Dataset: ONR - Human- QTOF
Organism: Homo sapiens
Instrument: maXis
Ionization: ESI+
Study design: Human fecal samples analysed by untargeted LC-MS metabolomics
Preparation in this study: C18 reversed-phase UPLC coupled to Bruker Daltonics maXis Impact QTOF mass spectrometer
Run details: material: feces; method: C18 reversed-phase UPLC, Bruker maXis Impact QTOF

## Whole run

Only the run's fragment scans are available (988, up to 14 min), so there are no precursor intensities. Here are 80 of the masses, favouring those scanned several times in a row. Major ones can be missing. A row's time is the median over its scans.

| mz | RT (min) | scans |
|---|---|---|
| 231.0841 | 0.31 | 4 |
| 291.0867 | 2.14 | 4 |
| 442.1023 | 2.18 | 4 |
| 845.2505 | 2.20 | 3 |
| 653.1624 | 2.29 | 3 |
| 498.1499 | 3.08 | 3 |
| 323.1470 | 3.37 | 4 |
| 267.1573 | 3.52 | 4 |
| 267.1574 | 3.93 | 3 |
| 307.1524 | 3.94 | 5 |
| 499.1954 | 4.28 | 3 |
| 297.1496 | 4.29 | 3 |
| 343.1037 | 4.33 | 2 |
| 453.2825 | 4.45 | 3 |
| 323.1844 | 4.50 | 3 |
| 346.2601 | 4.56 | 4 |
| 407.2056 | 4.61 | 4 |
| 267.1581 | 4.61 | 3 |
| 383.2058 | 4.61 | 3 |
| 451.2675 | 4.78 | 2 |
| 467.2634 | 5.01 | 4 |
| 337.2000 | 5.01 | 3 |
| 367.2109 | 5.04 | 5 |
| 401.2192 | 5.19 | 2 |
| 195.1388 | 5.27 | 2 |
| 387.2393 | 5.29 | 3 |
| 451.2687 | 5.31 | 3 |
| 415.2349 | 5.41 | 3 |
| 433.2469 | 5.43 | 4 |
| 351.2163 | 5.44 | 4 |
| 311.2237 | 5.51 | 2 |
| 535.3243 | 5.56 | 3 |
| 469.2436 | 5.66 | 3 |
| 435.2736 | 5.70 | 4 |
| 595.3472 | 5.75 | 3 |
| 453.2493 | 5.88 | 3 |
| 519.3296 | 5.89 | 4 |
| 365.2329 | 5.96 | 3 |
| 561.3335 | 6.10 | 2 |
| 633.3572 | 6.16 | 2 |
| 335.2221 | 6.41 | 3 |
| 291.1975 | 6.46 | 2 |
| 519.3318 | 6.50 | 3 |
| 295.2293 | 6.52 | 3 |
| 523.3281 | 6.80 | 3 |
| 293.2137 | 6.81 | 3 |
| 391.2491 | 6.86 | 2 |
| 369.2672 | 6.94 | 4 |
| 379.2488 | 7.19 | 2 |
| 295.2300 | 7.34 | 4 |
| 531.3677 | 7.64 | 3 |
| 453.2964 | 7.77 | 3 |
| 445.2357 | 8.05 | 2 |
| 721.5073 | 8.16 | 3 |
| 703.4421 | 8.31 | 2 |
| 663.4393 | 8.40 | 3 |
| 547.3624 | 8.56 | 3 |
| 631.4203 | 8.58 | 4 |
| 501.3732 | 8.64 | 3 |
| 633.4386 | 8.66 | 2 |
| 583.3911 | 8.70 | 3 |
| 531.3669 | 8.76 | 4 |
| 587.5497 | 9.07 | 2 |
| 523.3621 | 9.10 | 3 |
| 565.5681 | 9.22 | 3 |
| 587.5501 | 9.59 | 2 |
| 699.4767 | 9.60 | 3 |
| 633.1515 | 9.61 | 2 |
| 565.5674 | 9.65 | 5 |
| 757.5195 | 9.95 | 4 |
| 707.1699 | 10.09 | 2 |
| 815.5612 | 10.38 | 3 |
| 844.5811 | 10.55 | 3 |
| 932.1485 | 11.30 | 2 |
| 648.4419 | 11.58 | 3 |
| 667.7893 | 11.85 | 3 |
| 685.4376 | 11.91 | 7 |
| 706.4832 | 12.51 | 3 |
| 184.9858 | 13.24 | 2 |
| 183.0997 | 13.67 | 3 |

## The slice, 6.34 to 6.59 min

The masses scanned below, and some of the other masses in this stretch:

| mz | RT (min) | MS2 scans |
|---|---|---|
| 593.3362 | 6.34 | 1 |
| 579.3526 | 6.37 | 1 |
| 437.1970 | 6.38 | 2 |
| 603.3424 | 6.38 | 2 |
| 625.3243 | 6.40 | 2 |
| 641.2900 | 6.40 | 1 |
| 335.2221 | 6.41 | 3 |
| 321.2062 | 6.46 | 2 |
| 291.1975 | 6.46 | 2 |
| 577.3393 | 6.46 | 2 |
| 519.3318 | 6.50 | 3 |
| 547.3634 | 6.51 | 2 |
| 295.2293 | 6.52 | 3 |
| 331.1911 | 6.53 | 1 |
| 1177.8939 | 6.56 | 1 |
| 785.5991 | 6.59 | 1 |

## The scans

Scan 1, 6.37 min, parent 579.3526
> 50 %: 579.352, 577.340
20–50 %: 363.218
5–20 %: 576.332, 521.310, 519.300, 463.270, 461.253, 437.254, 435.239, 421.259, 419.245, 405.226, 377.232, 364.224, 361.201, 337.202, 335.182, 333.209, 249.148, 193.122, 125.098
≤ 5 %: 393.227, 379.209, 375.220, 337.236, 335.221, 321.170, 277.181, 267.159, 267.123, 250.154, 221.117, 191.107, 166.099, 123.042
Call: Candidate ion formulas, none certain: C32H51O9+, score 0.18; C30H52NaO9+, score 0.11.

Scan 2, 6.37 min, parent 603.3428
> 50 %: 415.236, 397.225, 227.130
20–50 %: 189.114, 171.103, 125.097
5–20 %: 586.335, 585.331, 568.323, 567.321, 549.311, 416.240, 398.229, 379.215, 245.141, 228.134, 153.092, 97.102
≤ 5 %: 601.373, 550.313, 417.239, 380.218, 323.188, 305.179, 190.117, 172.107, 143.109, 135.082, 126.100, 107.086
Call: Tentative composition C30H51O12+.
Assigned peaks: 585.331 = C30H49O11+ (H2O lost) | 567.321 = C30H47O10+ (2 H2O lost) | 549.311 = C30H45O9+ (3 H2O lost) | 415.236 = C21H35O8+ | 397.225 = C21H33O7+ | 379.215 = C21H31O6+ | 245.141 = C12H21O5+ | 227.130 = C12H19O4+ | 189.114 = C9H17O4+ | 171.103 = C9H15O3+ | 153.092 = C9H13O2+ | 125.097 = C8H13O+ | 107.086 = C8H11+ | 97.102 = C7H13+

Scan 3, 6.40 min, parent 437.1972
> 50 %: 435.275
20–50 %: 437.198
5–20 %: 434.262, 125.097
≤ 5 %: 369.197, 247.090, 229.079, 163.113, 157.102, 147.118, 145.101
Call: Tentative composition C24H30NaO6+. This scan alone may not settle the call. Much of the strong signal is not assigned to this ion.

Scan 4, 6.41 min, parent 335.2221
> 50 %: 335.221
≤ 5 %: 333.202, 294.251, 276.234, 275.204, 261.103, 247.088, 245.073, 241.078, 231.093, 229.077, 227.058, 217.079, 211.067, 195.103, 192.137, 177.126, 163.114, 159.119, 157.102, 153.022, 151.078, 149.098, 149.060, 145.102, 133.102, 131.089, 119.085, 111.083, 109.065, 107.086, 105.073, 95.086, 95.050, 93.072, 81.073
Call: Ion C20H31O4+, likely [M+H]+ of C20H30O4; structure open.

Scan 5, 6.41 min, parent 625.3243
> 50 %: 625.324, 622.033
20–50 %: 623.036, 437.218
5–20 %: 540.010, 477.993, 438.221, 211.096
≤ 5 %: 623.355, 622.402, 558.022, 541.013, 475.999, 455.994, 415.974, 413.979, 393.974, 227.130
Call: Tentative composition C30H50NaO12+. This scan alone may not settle the call. Much of the strong signal is not assigned to this ion.

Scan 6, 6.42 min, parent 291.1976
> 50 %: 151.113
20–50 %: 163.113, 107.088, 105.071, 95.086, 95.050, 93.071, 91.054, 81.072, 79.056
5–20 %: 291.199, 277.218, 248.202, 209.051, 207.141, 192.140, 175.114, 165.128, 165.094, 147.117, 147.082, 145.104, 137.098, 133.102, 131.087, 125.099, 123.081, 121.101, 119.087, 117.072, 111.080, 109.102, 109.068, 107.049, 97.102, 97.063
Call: Ion formula C18H27O3+; adduct and structure open. Confidence 1.00.
Assigned peaks: 291.199 = precursor | 207.141 = C13H19O2+ (C5H8O lost) | 175.114 = C12H15O+ | 165.128 = C11H17O+ | 163.113 = C11H15O+ | 151.113 = C10H15O+ | 147.117 = C11H15+ | 147.082 = C10H11O+ | 137.098 = C9H13O+ | 133.102 = C10H13+ | 131.087 = C10H11+ | 125.099 = C8H13O+ | 123.081 = C8H11O+ | 121.101 = C9H13+ | 119.087 = C9H11+ | 117.072 = C9H9+ | 111.080 = C7H11O+ | 109.102 = C8H13+ | 107.088 = C8H11+ | 107.049 = C7H7O+ | 105.071 = C8H9+ | 97.102 = C7H13+ | 95.086 = C7H11+ | 95.050 = C6H7O+ | 93.071 = C7H9+ | 91.054 = C7H7+ | 81.072 = C6H9+ | 79.056 = C6H7+

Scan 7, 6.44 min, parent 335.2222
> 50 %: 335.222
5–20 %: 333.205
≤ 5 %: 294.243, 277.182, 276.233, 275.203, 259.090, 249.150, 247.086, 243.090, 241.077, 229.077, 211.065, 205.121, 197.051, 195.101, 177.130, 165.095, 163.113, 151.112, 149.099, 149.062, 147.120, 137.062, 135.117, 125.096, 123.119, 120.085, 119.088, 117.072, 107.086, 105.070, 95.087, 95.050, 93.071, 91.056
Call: Tentative composition C20H31O4+. Confidence 0.84.
Assigned peaks: 335.222 = precursor | 277.182 = C17H25O3+ (C3H6O lost) | 275.203 = C18H27O2+ (C2H4O2 lost) | 249.150 = C15H21O3+ (C5H10O lost) | 195.101 = C11H15O3+ | 177.130 = C12H17O+ | 163.113 = C11H15O+ | 151.112 = C10H15O+ | 149.062 = C9H9O2+ | 137.062 = C8H9O2+ | 135.117 = C10H15+ | 125.096 = C8H13O+ | 123.119 = C9H15+ | 119.088 = C9H11+ | 117.072 = C9H9+ | 107.086 = C8H11+ | 105.070 = C8H9+ | 95.087 = C7H11+ | 95.050 = C6H7O+ | 93.071 = C7H9+ | 91.056 = C7H7+

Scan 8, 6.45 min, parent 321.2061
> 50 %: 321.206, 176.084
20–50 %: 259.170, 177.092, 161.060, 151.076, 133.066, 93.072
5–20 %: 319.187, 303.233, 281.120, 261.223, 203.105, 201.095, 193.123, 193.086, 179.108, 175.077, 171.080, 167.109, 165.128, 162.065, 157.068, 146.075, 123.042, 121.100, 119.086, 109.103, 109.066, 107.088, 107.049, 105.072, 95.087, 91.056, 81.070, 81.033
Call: Tentative composition C19H29O4+. This scan alone may not settle the call. Confidence 0.74.
Assigned peaks: 321.206 = precursor | 259.170 = C17H23O2+ (C2H6O2 lost) | 193.123 = C12H17O2+ | 193.086 = C11H13O3+ | 179.108 = C11H15O2+ | 177.092 = C11H13O2+ | 175.077 = C11H11O2+ | 171.080 = C12H11O+ | 167.109 = C10H15O2+ | 165.128 = C11H17O+ | 161.060 = C10H9O2+ | 151.076 = C9H11O2+ | 133.066 = C9H9O+ | 119.086 = C9H11+ | 109.103 = C8H13+ | 109.066 = C7H9O+ | 107.088 = C8H11+ | 107.049 = C7H7O+ | 105.072 = C8H9+ | 95.087 = C7H11+ | 93.072 = C7H9+ | 91.056 = C7H7+ | 81.070 = C6H9+ | 81.033 = C5H5O+

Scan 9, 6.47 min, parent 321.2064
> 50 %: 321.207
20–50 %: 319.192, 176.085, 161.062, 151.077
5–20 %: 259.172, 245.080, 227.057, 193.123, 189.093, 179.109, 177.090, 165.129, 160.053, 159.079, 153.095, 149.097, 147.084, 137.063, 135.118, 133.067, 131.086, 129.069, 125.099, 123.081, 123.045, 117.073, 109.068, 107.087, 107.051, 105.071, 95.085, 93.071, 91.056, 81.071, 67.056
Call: Tentative composition C19H29O4+. Confidence 0.76.
Assigned peaks: 321.207 = precursor | 259.172 = C17H23O2+ (C2H6O2 lost) | 193.123 = C12H17O2+ | 189.093 = C12H13O2+ | 179.109 = C11H15O2+ | 177.090 = C11H13O2+ | 165.129 = C11H17O+ | 161.062 = C10H9O2+ | 151.077 = C9H11O2+ | 149.097 = C10H13O+ | 135.118 = C10H15+ | 133.067 = C9H9O+ | 131.086 = C10H11+ | 129.069 = C10H9+ | 123.081 = C8H11O+ | 123.045 = C7H7O2+ | 107.087 = C8H11+ | 107.051 = C7H7O+ | 105.071 = C8H9+ | 95.085 = C7H11+ | 93.071 = C7H9+ | 91.056 = C7H7+ | 81.071 = C6H9+ | 67.056 = C5H7+

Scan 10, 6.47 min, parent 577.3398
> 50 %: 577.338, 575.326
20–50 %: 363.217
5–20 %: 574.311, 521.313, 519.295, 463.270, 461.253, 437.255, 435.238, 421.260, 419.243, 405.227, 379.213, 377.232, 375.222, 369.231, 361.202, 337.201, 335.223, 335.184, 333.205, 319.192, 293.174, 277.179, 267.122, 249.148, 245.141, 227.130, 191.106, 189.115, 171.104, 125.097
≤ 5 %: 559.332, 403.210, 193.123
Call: Candidate ion formulas, none certain: C32H49O9+, score 0.76. If right, neutral C32H48O9, [M+H]+. Assuming C32H49O9+: assigned ions: 559.332 C32H47O8+, 521.313 C29H45O8+, 519.295 C29H43O8+, 463.270 C26H39O7+, 461.253 C26H37O7+, 437.255 C24H37O7+, 435.238 C24H35O7+, 421.260 C24H37O6+, 419.243 C24H35O6+, 405.227 C23H33O6+, 403.210 C23H31O6+, 379.213 C21H31O6+, 377.232 C22H33O5+, 375.222 C22H31O5+, 369.231 C20H33O6+, 363.217 C21H31O5+, 361.202 C21H29O5+, 337.201 C19H29O5+, 335.223 C20H31O4+, 335.184 C19H27O5+, 333.205 C20H29O4+, 319.192 C19H27O4+, 293.174 C17H25O4+, 277.179 C17H25O3+, 267.122 C14H19O5+, 249.148 C15H21O3+, 245.141 C12H21O5+, 227.130 C12H19O4+, 193.123 C12H17O2+, 191.106 C12H15O2+, 189.115 C9H17O4+, 171.104 C9H15O3+, 125.097 C8H13O+.

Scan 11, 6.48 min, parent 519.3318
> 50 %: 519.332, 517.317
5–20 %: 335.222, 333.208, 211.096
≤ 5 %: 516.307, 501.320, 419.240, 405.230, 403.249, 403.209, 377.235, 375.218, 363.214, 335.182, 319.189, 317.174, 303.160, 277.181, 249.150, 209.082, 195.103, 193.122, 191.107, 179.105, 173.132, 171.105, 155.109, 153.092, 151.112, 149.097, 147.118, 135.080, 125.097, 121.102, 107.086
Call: Candidate ion formulas, none certain: C30H47O7+, score 0.80; C28H48NaO7+, score 0.12. If right, neutral C30H46O7, [M+H]+. Assuming C30H47O7+: assigned ions: 501.320 C30H45O6+, 403.249 C24H35O5+, 377.235 C22H33O5+, 375.218 C22H31O5+, 335.222 C20H31O4+, 333.208 C20H29O4+, 319.189 C19H27O4+, 317.174 C19H25O4+, 303.160 C18H23O4+, 277.181 C17H25O3+, 211.096 C11H15O4+, 209.082 C11H13O4+, 195.103 C11H15O3+, 193.122 C12H17O2+, 171.105 C9H15O3+, 155.109 C9H15O2+, 153.092 C9H13O2+, 151.112 C10H15O+, 149.097 C10H13O+, 135.080 C9H11O+, 125.097 C8H13O+.

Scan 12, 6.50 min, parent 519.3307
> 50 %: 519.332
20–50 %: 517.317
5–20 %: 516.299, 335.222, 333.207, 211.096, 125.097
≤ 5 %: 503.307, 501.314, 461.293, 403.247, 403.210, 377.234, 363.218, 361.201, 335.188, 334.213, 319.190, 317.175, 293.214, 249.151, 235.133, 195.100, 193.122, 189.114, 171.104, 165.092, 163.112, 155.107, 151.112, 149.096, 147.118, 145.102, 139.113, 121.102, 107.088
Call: Small ions: 107.088 C8H11+. Candidate ion formulas, none certain: C30H47O7+, score 0.22.

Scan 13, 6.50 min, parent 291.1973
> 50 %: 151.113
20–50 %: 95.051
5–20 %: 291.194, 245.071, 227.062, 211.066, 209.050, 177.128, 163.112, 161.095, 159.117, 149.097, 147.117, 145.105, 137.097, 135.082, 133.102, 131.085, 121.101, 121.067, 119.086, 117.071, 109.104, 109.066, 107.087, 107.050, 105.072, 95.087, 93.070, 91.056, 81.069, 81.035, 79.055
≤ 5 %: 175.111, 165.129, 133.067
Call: Ion formula C18H27O3+; adduct and structure open. Confidence 0.97.
Assigned peaks: 291.194 = precursor | 177.128 = C12H17O+ | 175.111 = C12H15O+ | 165.129 = C11H17O+ | 163.112 = C11H15O+ | 161.095 = C11H13O+ | 159.117 = C12H15+ | 151.113 = C10H15O+ | 149.097 = C10H13O+ | 147.117 = C11H15+ | 137.097 = C9H13O+ | 135.082 = C9H11O+ | 133.102 = C10H13+ | 133.067 = C9H9O+ | 131.085 = C10H11+ | 121.101 = C9H13+ | 121.067 = C8H9O+ | 119.086 = C9H11+ | 117.071 = C9H9+ | 109.066 = C7H9O+ | 107.087 = C8H11+ | 107.050 = C7H7O+ | 105.072 = C8H9+ | 95.087 = C7H11+ | 95.051 = C6H7O+ | 93.070 = C7H9+ | 91.056 = C7H7+ | 81.069 = C6H9+ | 81.035 = C5H5O+ | 79.055 = C6H7+

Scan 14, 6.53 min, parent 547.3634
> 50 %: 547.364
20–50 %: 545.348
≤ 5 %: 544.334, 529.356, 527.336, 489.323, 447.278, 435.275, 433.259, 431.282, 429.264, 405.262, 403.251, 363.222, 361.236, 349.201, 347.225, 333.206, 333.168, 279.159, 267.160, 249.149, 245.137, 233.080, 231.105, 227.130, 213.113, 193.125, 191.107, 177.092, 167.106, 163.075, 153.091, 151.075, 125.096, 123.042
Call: Tentative composition C30H52NaO7+.

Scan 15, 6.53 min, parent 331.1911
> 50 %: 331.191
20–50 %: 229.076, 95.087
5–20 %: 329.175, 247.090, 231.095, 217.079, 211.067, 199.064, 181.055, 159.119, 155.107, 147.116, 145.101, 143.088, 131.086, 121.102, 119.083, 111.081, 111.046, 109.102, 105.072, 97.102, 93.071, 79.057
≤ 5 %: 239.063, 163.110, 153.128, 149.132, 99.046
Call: Tentative composition C20H27O4+. Confidence 0.53.
Candidates for C20H26O4 [M+H]+, with the chance of each: C=C1CCC2C(C)(C=O)C(=O)CCC2(C)C1CCC1=CCOC1=O: 10% | CC1CCC23COC(=O)C2C=CCC3C1(C)CCC1=CCOC1=O: 4% | none of these: 86%
Assigned peaks: 331.191 = precursor | 159.119 = C12H15+ | 155.107 = C9H15O2+ | 153.128 = C10H17O+ | 149.132 = C11H17+ | 147.116 = C11H15+ | 145.101 = C11H13+ | 143.088 = C11H11+ | 131.086 = C10H11+ | 121.102 = C9H13+ | 111.081 = C7H11O+ | 111.046 = C6H7O2+ | 109.102 = C8H13+ | 105.072 = C8H9+ | 99.046 = C5H7O2+ | 97.102 = C7H13+ | 95.087 = C7H11+ | 93.071 = C7H9+

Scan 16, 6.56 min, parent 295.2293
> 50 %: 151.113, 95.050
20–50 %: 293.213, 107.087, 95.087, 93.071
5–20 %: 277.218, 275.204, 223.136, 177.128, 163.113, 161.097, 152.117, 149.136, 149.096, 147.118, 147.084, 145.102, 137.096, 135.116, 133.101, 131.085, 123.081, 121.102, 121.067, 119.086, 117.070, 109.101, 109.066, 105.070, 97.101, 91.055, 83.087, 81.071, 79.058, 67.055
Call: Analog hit: FA 18:3;O2 | [M+H-H2O]+ | delta +2.0157 | +H2. That gives C18H31O3+. The formula is firmer than the structure.
Assigned peaks: 277.218 = C18H29O2+ (H2O lost) | 223.136 = C13H19O3+ (C5H12 lost) | 177.128 = C12H17O+ | 163.113 = C11H15O+ | 151.113 = C10H15O+ | 149.096 = C10H13O+ | 147.118 = C11H15+ | 145.102 = C11H13+ | 137.096 = C9H13O+ | 135.116 = C10H15+ | 133.101 = C10H13+ | 131.085 = C10H11+ | 123.081 = C8H11O+ | 121.102 = C9H13+ | 121.067 = C8H9O+ | 119.086 = C9H11+ | 117.070 = C9H9+ | 109.101 = C8H13+ | 109.066 = C7H9O+ | 107.087 = C8H11+ | 105.070 = C8H9+ | 97.101 = C7H13+ | 95.087 = C7H11+ | 95.050 = C6H7O+ | 93.071 = C7H9+ | 91.055 = C7H7+ | 83.087 = C6H11+ | 81.071 = C6H9+ | 67.055 = C5H7+

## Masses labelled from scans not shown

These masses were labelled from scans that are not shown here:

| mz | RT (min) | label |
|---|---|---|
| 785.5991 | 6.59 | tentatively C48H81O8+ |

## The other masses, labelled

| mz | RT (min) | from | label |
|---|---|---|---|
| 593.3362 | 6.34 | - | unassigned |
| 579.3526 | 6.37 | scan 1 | unassigned |
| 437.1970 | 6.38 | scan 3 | tentatively C24H30NaO6+ (the spectrum may be mixed) |
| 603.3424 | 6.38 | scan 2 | tentatively C30H51O12+ |
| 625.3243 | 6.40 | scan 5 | tentatively C30H50NaO12+ (the spectrum may be mixed) |
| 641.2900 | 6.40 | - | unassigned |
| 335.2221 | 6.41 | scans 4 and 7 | probably C20H30O4 [M+H]+ |
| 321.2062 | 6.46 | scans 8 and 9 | tentatively C19H29O4+ |
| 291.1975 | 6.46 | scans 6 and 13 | C18H27O3+ |
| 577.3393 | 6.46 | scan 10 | unassigned |
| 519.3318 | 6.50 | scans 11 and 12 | unassigned |
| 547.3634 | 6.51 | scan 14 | tentatively C30H52NaO7+ |
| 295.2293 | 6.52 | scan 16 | C18H31O3+ |
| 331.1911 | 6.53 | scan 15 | tentatively C20H27O4+ |
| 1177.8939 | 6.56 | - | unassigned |